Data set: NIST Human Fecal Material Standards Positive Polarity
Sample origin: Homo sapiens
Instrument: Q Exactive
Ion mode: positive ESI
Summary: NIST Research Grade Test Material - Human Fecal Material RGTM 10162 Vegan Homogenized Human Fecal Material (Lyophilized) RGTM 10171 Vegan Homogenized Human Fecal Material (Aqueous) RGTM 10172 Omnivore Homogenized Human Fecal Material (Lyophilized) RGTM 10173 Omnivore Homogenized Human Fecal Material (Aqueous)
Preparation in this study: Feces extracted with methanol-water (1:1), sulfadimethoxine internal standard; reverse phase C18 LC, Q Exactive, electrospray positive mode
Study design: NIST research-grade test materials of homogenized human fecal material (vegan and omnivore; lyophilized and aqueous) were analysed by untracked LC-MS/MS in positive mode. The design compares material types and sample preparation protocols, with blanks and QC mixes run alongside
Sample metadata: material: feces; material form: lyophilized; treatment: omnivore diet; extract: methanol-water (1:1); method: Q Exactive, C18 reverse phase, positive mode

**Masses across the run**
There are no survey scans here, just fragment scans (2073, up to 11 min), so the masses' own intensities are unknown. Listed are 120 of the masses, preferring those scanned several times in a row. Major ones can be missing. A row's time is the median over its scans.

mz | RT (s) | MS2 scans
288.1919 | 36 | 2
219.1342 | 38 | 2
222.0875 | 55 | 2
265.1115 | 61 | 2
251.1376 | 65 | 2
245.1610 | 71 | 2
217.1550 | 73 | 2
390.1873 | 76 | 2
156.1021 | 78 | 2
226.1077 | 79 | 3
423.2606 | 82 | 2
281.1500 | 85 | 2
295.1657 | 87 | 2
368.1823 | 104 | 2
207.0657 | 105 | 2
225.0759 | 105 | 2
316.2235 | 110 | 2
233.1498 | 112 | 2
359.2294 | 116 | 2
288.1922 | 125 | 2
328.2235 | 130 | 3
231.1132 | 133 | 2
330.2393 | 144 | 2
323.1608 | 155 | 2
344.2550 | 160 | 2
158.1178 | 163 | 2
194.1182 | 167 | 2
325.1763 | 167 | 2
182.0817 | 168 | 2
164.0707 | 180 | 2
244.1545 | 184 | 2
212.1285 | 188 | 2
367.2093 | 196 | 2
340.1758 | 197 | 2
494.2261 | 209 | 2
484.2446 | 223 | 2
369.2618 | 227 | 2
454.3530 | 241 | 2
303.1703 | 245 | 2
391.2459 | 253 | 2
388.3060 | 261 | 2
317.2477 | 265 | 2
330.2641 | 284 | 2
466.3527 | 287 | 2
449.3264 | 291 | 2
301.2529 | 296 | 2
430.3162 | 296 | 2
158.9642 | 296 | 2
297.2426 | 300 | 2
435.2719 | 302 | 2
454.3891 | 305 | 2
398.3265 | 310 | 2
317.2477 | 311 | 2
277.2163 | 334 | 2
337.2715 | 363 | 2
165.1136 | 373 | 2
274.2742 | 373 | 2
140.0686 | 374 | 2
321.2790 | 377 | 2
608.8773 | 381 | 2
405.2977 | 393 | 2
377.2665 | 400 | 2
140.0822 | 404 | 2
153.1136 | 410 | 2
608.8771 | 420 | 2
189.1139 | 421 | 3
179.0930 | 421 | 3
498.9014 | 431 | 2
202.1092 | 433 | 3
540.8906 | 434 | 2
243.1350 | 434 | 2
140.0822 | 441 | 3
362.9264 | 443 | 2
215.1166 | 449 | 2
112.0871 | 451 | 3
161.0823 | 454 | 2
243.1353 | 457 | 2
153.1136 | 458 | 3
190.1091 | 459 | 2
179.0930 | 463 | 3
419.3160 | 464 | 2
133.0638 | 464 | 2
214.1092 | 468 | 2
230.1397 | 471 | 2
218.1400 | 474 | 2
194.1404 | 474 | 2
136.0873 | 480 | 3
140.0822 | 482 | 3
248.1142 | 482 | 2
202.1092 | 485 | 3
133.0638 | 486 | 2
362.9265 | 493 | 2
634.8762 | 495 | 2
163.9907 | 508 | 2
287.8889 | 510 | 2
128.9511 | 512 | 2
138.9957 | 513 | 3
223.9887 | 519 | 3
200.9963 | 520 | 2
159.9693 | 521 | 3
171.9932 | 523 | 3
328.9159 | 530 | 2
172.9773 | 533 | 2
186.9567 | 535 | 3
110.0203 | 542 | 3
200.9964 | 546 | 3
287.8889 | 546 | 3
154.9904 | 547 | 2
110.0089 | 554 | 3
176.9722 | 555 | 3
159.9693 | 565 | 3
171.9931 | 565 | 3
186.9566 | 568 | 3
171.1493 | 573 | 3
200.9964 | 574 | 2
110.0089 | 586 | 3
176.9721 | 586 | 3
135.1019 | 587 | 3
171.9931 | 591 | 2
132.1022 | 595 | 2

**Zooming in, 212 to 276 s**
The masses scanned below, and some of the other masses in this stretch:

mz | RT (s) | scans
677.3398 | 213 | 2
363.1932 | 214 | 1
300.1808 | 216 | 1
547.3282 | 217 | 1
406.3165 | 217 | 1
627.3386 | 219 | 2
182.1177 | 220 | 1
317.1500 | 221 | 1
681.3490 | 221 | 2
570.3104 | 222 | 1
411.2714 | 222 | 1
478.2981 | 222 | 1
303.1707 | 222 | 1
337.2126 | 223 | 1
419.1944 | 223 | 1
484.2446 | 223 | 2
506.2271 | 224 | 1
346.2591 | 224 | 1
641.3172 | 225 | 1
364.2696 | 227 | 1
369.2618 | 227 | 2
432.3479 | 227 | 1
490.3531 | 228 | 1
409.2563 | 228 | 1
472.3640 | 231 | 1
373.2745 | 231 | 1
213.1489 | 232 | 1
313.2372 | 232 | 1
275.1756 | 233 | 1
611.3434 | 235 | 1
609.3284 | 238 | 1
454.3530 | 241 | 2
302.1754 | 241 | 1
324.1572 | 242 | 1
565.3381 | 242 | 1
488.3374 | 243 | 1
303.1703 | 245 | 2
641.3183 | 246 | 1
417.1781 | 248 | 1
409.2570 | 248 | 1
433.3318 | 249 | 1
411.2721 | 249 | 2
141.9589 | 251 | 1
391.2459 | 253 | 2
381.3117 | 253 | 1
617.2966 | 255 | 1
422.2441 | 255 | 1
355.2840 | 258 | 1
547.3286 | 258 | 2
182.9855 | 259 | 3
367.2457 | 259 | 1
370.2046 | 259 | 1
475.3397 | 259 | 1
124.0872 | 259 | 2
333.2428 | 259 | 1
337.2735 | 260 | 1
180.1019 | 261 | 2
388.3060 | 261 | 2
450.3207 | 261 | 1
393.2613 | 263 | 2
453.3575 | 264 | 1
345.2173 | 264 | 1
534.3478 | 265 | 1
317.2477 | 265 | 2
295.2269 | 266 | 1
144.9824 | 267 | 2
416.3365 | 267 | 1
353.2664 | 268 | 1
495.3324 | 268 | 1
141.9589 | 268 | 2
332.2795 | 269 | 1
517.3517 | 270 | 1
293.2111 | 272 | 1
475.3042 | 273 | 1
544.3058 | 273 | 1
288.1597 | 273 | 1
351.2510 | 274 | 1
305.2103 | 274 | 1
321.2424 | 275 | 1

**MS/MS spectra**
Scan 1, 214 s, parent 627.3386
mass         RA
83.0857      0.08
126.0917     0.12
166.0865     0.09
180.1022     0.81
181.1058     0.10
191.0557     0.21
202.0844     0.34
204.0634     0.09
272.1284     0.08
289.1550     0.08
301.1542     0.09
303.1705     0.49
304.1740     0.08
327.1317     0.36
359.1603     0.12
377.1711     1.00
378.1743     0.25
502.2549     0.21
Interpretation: Ion C33H47N4O8+, likely [M+H]+ of C33H46N4O8; structure open. (p = 0.86). Likely class: Tetrapyrroles and derivatives. This scan alone may not settle the call.
Assigned peaks: m/z 83.0857 C6H11+ | m/z 126.0917 C7H12NO+ | m/z 166.0865 C9H12NO2+ | m/z 180.1022 C10H14NO2+ | m/z 191.0557 C7H11O6+ | m/z 272.1284 C16H18NO3+ | m/z 289.1550 C16H21N2O3+ | m/z 303.1705 C17H23N2O3+ | m/z 327.1317 C15H21NO7+• | m/z 359.1603 C19H23N2O5+ | m/z 377.1711 C19H25N2O6+ | m/z 502.2549 C26H36N3O7+

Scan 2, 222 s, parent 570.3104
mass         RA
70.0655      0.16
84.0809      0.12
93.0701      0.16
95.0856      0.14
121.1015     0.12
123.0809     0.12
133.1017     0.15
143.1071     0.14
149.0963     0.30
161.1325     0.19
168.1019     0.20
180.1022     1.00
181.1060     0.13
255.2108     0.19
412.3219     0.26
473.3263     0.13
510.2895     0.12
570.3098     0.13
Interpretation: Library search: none. Ranked ion formulas (unconfirmed): C29H48NO8S+ 0.22. Neutral losses: C2H4O2 to 510.2895. Low-mass fragments fit 161.1325 C12H17+, 149.0963 C10H13O+, 143.1071 C8H15O2+, 133.1017 C10H13+, 123.0809 C8H11O+, 121.1015 C9H13+, 95.0856 C7H11+, 93.0701 C7H9+, 84.0809 C5H10N+, 70.0655 C4H8N+.

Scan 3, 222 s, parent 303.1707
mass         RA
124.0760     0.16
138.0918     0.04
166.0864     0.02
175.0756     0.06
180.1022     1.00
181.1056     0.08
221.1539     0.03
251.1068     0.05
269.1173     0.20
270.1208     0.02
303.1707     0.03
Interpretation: Ion formula probably C17H23N2O3+. (p = 0.53).
Assigned peaks: m/z 124.0760 C7H10NO+ | m/z 175.0756 C11H11O2+ | m/z 180.1022 C10H14NO2+ | m/z 303.1707 C17H23N2O3+ (precursor)

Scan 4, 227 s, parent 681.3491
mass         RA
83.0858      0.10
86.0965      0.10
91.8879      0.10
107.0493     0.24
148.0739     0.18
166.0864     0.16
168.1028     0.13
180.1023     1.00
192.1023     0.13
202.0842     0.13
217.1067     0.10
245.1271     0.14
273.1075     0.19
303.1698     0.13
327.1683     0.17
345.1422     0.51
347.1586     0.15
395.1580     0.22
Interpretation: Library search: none. No confident formula. Low-mass fragments fit 168.1028 C9H14NO2+, 107.0493 C7H7O+, 86.0965 C5H12N+, 83.0858 C6H11+.

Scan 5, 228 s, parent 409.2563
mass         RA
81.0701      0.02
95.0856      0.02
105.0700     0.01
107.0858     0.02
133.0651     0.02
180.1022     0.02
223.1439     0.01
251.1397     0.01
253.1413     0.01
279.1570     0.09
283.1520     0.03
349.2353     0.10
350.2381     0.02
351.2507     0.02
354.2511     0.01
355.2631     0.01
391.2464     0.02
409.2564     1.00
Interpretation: Ion formula probably C21H38NaO6+. (p = 0.53).
Assigned peaks: m/z 81.0701 C6H9+ | m/z 95.0856 C7H11+ | m/z 105.0700 C8H9+ | m/z 107.0858 C8H11+ | m/z 133.0651 C9H9O+ | m/z 253.1413 C12H22NaO4+ | m/z 279.1570 C14H24NaO4+ | m/z 283.1520 C13H24NaO5+ | m/z 349.2353 C19H34NaO4+ loss of C2H4O2 | m/z 351.2507 C19H36NaO4+ loss of C2H2O2 | m/z 391.2464 C21H36NaO5+ loss of H2O | m/z 409.2564 C21H38NaO6+ (precursor)

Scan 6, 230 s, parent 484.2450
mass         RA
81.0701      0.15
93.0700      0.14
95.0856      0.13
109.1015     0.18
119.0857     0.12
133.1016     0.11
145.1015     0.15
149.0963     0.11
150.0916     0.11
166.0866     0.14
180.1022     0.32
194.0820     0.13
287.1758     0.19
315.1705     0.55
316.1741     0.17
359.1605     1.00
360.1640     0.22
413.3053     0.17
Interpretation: Ion C26H34N3O6+, likely [M+H]+ of C26H33N3O6; structure open. This scan alone may not settle the call. (p = 0.75).
Assigned peaks: m/z 81.0701 C6H9+ | m/z 93.0700 C7H9+ | m/z 95.0856 C7H11+ | m/z 109.1015 C8H13+ | m/z 119.0857 C9H11+ | m/z 133.1016 C10H13+ | m/z 145.1015 C11H13+ | m/z 149.0963 C10H13O+ | m/z 150.0916 C9H12NO+ | m/z 166.0866 C9H12NO2+ | m/z 180.1022 C10H14NO2+ | m/z 194.0820 C10H12NO3+ | m/z 287.1758 C17H23N2O2+ | m/z 315.1705 C18H23N2O3+ | m/z 359.1605 C19H23N2O5+

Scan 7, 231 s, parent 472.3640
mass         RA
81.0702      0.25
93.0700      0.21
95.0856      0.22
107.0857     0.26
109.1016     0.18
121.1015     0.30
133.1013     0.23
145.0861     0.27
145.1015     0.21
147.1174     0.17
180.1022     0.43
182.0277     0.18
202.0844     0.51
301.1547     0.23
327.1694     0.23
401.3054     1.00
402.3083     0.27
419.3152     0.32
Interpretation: Ion formula probably C26H50NO6+. (p = 0.83).
Assigned peaks: m/z 81.0702 C6H9+ | m/z 93.0700 C7H9+ | m/z 95.0856 C7H11+ | m/z 107.0857 C8H11+ | m/z 109.1016 C8H13+ | m/z 121.1015 C9H13+ | m/z 133.1013 C10H13+ | m/z 145.0861 C7H13O3+ | m/z 145.1015 C11H13+ | m/z 147.1174 C11H15+ | m/z 180.1022 C10H14NO2+ | m/z 401.3054 C26H41O3+ | m/z 419.3152 C26H43O4+ loss of 2 H2O + NH3

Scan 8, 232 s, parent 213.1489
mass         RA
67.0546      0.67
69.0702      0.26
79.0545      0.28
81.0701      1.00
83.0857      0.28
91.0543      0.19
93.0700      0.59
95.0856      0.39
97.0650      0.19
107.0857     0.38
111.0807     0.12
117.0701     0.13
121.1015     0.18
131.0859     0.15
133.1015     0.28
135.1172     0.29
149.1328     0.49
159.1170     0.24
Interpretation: Composition C12H21O3+; not identified further. (p = 1.00).
Assigned peaks: m/z 67.0546 C5H7+ | m/z 69.0702 C5H9+ | m/z 79.0545 C6H7+ | m/z 81.0701 C6H9+ | m/z 83.0857 C6H11+ | m/z 91.0543 C7H7+ | m/z 93.0700 C7H9+ | m/z 95.0856 C7H11+ | m/z 97.0650 C6H9O+ | m/z 107.0857 C8H11+ | m/z 111.0807 C7H11O+ | m/z 117.0701 C9H9+ | m/z 121.1015 C9H13+ loss of C3H8O3 | m/z 131.0859 C10H11+ | m/z 133.1015 C10H13+ | m/z 135.1172 C10H15+ loss of C2H6O3 | m/z 149.1328 C11H17+ loss of CH2O2 + H2O | m/z 159.1170 C12H15+ loss of 3 H2O

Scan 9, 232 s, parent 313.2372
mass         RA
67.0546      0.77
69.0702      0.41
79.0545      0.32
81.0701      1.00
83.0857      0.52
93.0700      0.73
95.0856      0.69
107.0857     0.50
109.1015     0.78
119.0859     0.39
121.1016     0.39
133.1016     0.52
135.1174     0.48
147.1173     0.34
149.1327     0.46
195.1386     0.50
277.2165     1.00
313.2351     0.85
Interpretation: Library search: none. No confident formula. Neutral losses: 2 H2O to 277.2165. Low-mass fragments fit 149.1327 C11H17+, 135.1174 C10H15+, 121.1016 C9H13+, 109.1015 C8H13+, 107.0857 C8H11+, 95.0856 C7H11+, 93.0700 C7H9+, 83.0857 C6H11+, 81.0701 C6H9+, 79.0545 C6H7+, 69.0702 C5H9+, 67.0546 C5H7+.

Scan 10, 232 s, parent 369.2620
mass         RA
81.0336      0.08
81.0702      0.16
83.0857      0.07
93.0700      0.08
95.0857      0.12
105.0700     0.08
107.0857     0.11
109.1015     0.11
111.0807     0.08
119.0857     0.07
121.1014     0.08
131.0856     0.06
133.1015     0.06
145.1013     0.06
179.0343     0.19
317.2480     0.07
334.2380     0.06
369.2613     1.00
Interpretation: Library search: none. No confident formula. Low-mass fragments fit 145.1013 C11H13+, 133.1015 C10H13+, 131.0856 C10H11+, 121.1014 C9H13+, 119.0857 C9H11+, 111.0807 C7H11O+, 109.1015 C8H13+, 107.0857 C8H11+, 105.0700 C8H9+, 95.0857 C7H11+, 93.0700 C7H9+, 83.0857 C6H11+, 81.0702 C6H9+, 81.0336 C5H5O+.

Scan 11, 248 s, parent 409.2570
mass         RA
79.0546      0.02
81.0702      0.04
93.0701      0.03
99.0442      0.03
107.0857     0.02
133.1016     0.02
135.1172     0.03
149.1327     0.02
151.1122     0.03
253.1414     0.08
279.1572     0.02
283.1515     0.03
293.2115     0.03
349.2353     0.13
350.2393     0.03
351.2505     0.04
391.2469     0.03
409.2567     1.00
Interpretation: Ion formula probably C21H38NaO6+. This scan alone may not settle the call. (p = 0.61).
Assigned peaks: m/z 79.0546 C6H7+ | m/z 81.0702 C6H9+ | m/z 93.0701 C7H9+ | m/z 99.0442 C5H7O2+ | m/z 107.0857 C8H11+ | m/z 133.1016 C10H13+ | m/z 135.1172 C10H15+ | m/z 149.1327 C11H17+ | m/z 151.1122 C10H15O+ | m/z 253.1414 C12H22NaO4+ | m/z 279.1572 C14H24NaO4+ | m/z 283.1515 C13H24NaO5+ | m/z 293.2115 C18H29O3+ | m/z 349.2353 C19H34NaO4+ loss of C2H4O2 | m/z 351.2505 C19H36NaO4+ loss of C2H2O2 | m/z 391.2469 C21H36NaO5+ loss of H2O | m/z 409.2567 C21H38NaO6+ (precursor)

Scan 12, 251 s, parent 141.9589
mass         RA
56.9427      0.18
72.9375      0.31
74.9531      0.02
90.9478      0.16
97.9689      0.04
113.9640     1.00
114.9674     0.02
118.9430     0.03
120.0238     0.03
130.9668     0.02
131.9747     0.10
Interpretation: Reads as inorganic or metal-containing ion. (p = 0.80)

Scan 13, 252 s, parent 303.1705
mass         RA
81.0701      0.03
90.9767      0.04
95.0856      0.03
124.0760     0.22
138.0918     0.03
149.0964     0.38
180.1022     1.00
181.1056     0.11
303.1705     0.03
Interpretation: Ion formula probably C17H23N2O3+. (p = 0.53).
Assigned peaks: m/z 124.0760 C7H10NO+ | m/z 149.0964 C10H13O+ | m/z 180.1022 C10H14NO2+ | m/z 303.1705 C17H23N2O3+ (precursor)

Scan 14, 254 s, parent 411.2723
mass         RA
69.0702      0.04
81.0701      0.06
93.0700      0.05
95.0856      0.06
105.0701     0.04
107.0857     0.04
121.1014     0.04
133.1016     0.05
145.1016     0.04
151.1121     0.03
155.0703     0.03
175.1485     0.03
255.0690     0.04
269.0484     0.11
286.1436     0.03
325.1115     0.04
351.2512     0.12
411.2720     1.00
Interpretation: Ion formula probably C21H40NaO6+. This ion alone may not settle the call. (p = 0.79).
Assigned peaks: m/z 69.0702 C5H9+ | m/z 81.0701 C6H9+ | m/z 93.0700 C7H9+ | m/z 95.0856 C7H11+ | m/z 105.0701 C8H9+ | m/z 107.0857 C8H11+ | m/z 121.1014 C9H13+ | m/z 133.1016 C10H13+ | m/z 145.1016 C11H13+ | m/z 151.1121 C10H15O+ | m/z 155.0703 C8H11O3+ | m/z 175.1485 C13H19+ | m/z 351.2512 C19H36NaO4+ loss of C2H4O2 | m/z 411.2720 C21H40NaO6+ (precursor)

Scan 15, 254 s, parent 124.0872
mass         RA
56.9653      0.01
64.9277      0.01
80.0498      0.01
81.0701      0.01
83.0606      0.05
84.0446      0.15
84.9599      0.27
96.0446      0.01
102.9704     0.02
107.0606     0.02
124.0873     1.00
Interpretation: Ion formula probably C6H10N3+. The call may need more than this one scan.

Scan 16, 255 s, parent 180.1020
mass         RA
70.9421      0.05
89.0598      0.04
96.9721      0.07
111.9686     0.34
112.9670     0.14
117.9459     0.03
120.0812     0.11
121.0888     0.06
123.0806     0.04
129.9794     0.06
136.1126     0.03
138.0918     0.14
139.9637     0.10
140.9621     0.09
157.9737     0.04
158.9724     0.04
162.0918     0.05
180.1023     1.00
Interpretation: Composition C10H14NO2+; not identified further.

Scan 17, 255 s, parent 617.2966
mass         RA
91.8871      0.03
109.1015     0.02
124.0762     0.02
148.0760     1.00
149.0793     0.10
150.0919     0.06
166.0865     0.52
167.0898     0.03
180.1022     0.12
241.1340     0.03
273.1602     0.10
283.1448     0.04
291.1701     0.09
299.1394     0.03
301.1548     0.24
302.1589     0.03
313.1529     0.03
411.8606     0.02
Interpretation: Ion formula probably C34H41N4O7+. This ion alone may not settle the call. (p = 0.72).
Assigned peaks: m/z 148.0760 C9H10NO+ | m/z 150.0919 C9H12NO+ | m/z 166.0865 C9H12NO2+ | m/z 180.1022 C10H14NO2+ | m/z 273.1602 C16H21N2O2+ | m/z 283.1448 C17H19N2O2+ | m/z 291.1701 C16H23N2O3+ | m/z 301.1548 C17H21N2O3+

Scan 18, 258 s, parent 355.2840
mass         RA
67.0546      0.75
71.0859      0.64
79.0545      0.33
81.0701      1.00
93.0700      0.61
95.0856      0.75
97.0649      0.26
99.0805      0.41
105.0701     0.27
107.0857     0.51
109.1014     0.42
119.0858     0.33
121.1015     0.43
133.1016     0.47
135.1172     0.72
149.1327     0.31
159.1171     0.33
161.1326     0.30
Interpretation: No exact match. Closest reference: MG 18:3 ([M+H]+ 353.2686), shifted by +2.0157 (+H2). (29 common, 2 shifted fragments) Likely C21H38O4, observed as [M+H]+. Most simply two more hydrogens (a reduced form), position undetermined. The scaffold is a hypothesis.
Assigned peaks: m/z 67.0546 C5H7+ | m/z 71.0859 C5H11+ | m/z 79.0545 C6H7+ | m/z 81.0701 C6H9+ | m/z 93.0700 C7H9+ | m/z 95.0856 C7H11+ | m/z 99.0805 C6H11O+ | m/z 105.0701 C8H9+ | m/z 107.0857 C8H11+ | m/z 109.1014 C8H13+ | m/z 119.0858 C9H11+ | m/z 121.1015 C9H13+ | m/z 133.1016 C10H13+ | m/z 135.1172 C10H15+ | m/z 149.1327 C11H17+ | m/z 159.1171 C12H15+ | m/z 161.1326 C12H17+

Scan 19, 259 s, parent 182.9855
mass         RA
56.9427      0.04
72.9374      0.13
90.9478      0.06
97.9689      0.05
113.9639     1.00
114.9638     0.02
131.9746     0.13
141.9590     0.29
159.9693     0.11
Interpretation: Reads as inorganic or metal-containing ion. (p = 0.80)

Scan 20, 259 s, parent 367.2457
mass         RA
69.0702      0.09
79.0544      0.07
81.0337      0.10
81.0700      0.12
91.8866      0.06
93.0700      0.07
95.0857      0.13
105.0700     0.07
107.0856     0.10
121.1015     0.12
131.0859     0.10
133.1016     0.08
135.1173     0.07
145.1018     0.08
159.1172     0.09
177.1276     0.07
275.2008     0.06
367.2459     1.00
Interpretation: Ion C19H36NaO5+, likely [M+Na]+ of C19H36O5; structure open. This ion alone may not settle the call. (p = 0.81).
Assigned peaks: m/z 69.0702 C5H9+ | m/z 79.0544 C6H7+ | m/z 81.0337 C5H5O+ | m/z 81.0700 C6H9+ | m/z 93.0700 C7H9+ | m/z 95.0857 C7H11+ | m/z 105.0700 C8H9+ | m/z 107.0856 C8H11+ | m/z 121.1015 C9H13+ | m/z 131.0859 C10H11+ | m/z 133.1016 C10H13+ | m/z 135.1173 C10H15+ | m/z 145.1018 C11H13+ | m/z 159.1172 C12H15+ | m/z 177.1276 C12H17O+ | m/z 275.2008 C18H27O2+ | m/z 367.2459 C19H36NaO5+ (precursor)

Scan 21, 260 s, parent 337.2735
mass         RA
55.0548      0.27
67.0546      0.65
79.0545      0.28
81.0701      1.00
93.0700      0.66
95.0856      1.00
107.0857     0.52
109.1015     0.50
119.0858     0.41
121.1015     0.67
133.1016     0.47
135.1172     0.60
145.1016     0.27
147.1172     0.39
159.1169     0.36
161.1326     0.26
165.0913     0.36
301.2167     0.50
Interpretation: Appears at about the same time as scan 18, and together they fit one molecule, C21H38O4, as [M+H]+ there and [M+H-H2O]+ here. A weak lead: MG 18:2, C21H38O4, [M+H-H2O]+. (p = 0.54).
Assigned peaks: m/z 55.0548 C4H7+ | m/z 67.0546 C5H7+ | m/z 79.0545 C6H7+ | m/z 81.0701 C6H9+ | m/z 93.0700 C7H9+ | m/z 95.0856 C7H11+ | m/z 107.0857 C8H11+ | m/z 109.1015 C8H13+ | m/z 119.0858 C9H11+ | m/z 121.1015 C9H13+ | m/z 133.1016 C10H13+ | m/z 135.1172 C10H15+ | m/z 145.1016 C11H13+ | m/z 147.1172 C11H15+ | m/z 159.1169 C12H15+ | m/z 161.1326 C12H17+ | m/z 165.0913 C10H13O2+

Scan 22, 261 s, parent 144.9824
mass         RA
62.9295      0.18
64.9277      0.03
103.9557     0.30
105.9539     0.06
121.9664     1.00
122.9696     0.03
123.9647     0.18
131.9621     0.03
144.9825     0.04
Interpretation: Reads as inorganic or metal-containing ion. (p = 0.80)

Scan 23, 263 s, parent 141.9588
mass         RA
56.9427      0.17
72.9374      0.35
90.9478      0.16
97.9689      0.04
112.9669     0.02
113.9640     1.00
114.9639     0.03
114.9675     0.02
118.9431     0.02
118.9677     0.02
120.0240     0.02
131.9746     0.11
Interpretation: Reads as inorganic or metal-containing ion. (p = 0.80)

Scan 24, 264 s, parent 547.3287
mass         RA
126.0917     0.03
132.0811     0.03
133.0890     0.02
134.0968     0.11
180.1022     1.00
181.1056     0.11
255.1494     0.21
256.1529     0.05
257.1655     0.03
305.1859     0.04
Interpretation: Ion C32H43N4O4+, likely [M+H]+ of C32H42N4O4; structure open. (p = 0.74). Likely class: Tetrapyrroles and derivatives. This scan alone may not settle the call.
Assigned peaks: m/z 134.0968 C9H12N+ | m/z 180.1022 C10H14NO2+ | m/z 255.1494 C16H19N2O+

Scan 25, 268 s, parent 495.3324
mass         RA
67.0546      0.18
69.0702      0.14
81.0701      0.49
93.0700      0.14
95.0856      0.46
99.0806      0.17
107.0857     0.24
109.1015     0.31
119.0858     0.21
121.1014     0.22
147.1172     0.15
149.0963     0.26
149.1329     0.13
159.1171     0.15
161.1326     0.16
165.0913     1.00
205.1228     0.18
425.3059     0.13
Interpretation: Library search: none. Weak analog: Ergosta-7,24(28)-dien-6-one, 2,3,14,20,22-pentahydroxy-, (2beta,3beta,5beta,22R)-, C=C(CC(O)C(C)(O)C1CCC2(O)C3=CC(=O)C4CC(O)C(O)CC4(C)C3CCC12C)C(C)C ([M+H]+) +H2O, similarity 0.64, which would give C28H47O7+. Ranked ion formulas (unconfirmed): C28H47O7+ 0.88. Under C28H47O7+: assigned ions: 205.1228 C13H17O2+, 165.0913 C10H13O2+, 161.1326 C12H17+, 159.1171 C12H15+, 149.1329 C11H17+, 149.0963 C10H13O+, 147.1172 C11H15+, 121.1014 C9H13+, 119.0858 C9H11+, 109.1015 C8H13+, 107.0857 C8H11+, 99.0806 C6H11O+, 95.0856 C7H11+, 93.0700 C7H9+, 81.0701 C6H9+, 69.0702 C5H9+, 67.0546 C5H7+.

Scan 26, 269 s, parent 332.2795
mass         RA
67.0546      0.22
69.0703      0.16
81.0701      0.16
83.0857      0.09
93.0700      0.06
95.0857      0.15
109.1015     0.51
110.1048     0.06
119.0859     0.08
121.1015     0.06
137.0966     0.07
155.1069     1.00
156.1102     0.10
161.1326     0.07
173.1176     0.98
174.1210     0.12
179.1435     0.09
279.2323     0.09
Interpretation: Ion C18H38NO4+, likely [M+NH4]+ of C18H34O4; structure open. (p = 0.86). Likely class: Fatty Acyls.
Assigned peaks: m/z 67.0546 C5H7+ | m/z 69.0703 C5H9+ | m/z 81.0701 C6H9+ | m/z 83.0857 C6H11+ | m/z 93.0700 C7H9+ | m/z 95.0857 C7H11+ | m/z 109.1015 C8H13+ | m/z 119.0859 C9H11+ | m/z 121.1015 C9H13+ | m/z 137.0966 C9H13O+ | m/z 155.1069 C9H15O2+ | m/z 161.1326 C12H17+ | m/z 173.1176 C9H17O3+ | m/z 179.1435 C12H19O+ | m/z 279.2323 C18H31O2+ loss of 2 H2O + NH3

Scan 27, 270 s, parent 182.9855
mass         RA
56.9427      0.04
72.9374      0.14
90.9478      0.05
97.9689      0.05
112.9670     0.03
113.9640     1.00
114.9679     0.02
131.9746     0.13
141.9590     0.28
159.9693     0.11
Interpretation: Reads as inorganic or metal-containing ion. (p = 0.80)

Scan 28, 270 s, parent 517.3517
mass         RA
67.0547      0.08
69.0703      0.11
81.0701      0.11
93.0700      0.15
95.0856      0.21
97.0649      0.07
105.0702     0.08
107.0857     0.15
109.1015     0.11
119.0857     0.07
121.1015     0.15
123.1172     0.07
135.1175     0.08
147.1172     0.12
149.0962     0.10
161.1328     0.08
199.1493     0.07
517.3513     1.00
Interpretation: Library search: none. Ranked ion formulas (unconfirmed): C31H49O6+ 0.40. Low-mass fragments fit 161.1328 C12H17+, 149.0962 C10H13O+, 147.1172 C11H15+, 135.1175 C10H15+, 123.1172 C9H15+, 121.1015 C9H13+, 119.0857 C9H11+, 109.1015 C8H13+, 107.0857 C8H11+, 105.0702 C8H9+, 97.0649 C6H9O+, 95.0856 C7H11+, 93.0700 C7H9+, 81.0701 C6H9+, 69.0703 C5H9+, 67.0547 C5H7+.

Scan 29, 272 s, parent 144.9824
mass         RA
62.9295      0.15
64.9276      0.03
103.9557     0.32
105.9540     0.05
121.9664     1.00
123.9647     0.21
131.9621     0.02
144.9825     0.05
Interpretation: Reads as inorganic or metal-containing ion. (p = 0.80)

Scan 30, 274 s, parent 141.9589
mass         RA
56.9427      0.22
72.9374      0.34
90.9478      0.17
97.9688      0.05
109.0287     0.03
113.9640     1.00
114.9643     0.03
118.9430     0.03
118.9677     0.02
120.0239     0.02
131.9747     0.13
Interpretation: Reads as inorganic or metal-containing ion. (p = 0.80)

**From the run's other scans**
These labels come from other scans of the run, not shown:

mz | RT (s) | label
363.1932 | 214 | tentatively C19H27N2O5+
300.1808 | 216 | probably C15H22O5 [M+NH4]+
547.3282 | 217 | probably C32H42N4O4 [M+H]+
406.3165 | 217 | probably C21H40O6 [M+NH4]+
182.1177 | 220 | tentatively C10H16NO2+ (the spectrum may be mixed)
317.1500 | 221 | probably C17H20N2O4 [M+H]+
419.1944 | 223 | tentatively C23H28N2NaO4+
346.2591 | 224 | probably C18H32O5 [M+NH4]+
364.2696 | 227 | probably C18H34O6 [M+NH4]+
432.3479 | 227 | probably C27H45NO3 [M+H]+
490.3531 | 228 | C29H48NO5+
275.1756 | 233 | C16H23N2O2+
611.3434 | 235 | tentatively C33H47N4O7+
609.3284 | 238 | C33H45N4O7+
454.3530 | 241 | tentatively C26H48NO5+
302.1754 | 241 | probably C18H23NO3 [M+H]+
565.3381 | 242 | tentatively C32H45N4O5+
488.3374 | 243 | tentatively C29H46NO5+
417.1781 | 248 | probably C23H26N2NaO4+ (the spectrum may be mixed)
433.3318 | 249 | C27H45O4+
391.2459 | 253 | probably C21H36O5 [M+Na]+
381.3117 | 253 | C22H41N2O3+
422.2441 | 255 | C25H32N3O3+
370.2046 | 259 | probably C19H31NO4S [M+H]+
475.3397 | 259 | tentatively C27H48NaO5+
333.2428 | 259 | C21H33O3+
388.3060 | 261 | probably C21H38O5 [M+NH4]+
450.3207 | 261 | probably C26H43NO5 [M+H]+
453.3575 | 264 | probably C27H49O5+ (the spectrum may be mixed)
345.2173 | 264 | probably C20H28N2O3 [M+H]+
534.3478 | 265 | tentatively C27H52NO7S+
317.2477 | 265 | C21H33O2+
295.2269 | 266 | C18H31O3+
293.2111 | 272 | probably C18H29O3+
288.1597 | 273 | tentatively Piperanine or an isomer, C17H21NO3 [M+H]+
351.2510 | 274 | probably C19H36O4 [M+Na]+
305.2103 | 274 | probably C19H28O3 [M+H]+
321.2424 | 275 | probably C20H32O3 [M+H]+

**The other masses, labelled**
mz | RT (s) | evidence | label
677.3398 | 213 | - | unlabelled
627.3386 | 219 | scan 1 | probably C33H46N4O8 [M+H]+
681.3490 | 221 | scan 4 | unlabelled
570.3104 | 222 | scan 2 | unlabelled
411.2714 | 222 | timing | probably [M+Na]+ of the molecule that gives 406.3165 (C21H40O6)
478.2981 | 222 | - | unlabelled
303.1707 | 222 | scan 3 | tentatively C17H23N2O3+
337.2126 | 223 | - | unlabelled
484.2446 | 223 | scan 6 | probably C26H33N3O6 [M+H]+
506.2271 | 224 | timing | probably [M+Na]+ of the molecule that gives 484.2446 (C26H33N3O6)
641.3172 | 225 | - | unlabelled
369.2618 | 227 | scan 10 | unlabelled
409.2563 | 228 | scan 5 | tentatively C21H38NaO6+
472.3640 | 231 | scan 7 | tentatively C26H50NO6+
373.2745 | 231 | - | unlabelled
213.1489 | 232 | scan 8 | C12H21O3+
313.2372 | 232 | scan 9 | unlabelled
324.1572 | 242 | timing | probably [M+Na]+ of the molecule that gives 302.1754 (C18H23NO3)
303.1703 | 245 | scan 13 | tentatively C17H23N2O3+
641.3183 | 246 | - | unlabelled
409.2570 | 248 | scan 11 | tentatively C21H38NaO6+
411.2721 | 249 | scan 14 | tentatively C21H40NaO6+
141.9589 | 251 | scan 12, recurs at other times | probably an inorganic or metal-containing ion (perhaps background, or a peak's tail)
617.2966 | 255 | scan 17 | tentatively C34H41N4O7+
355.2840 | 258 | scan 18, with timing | probably [M+H]+ of the molecule that gives 337.2735 (tentatively MG 18:2)
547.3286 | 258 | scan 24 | probably C32H42N4O4 [M+H]+
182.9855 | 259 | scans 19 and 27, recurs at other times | probably an inorganic or metal-containing ion (perhaps background, or a peak's tail)
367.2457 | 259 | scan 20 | probably C19H36O5 [M+Na]+
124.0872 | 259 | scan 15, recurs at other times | tentatively C6H10N3+ (perhaps background, or a peak's tail)
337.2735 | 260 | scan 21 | tentatively MG 18:2, C21H38O4 [M+H-H2O]+
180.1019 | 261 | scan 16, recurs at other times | probably C10H14NO2+ (perhaps background, or a peak's tail)
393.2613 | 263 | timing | probably [M+Na]+ of the molecule that gives 388.3060 (C21H38O5)
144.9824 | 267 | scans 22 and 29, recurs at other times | probably an inorganic or metal-containing ion (perhaps background, or a peak's tail)
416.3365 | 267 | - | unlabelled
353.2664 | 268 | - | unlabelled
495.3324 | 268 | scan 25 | unlabelled
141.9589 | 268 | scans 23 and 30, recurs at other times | probably an inorganic or metal-containing ion (perhaps background, or a peak's tail)
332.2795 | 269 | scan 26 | probably C18H34O4 [M+NH4]+
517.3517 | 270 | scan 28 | unlabelled
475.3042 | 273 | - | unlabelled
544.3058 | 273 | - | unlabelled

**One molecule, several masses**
- At 217 s, 2 masses probably come from one molecule, C21H40O6: 406.3165 [M+NH4]+ and 411.2714 [M+Na]+.
- At 223 s, 2 masses probably come from one molecule, C26H33N3O6: 484.2446 [M+H]+ and 506.2271 [M+Na]+.
- At 241 s, 2 masses probably come from one molecule, C18H23NO3: 302.1754 [M+H]+ and 324.1572 [M+Na]+.
- At 260 s, 2 masses probably come from one molecule, tentatively MG 18:2 (C21H38O4): 337.2735 [M+H-H2O]+ and 355.2840 [M+H]+.
- At 261 s, 2 masses probably come from one molecule, C21H38O5: 388.3060 [M+NH4]+ and 393.2613 [M+Na]+.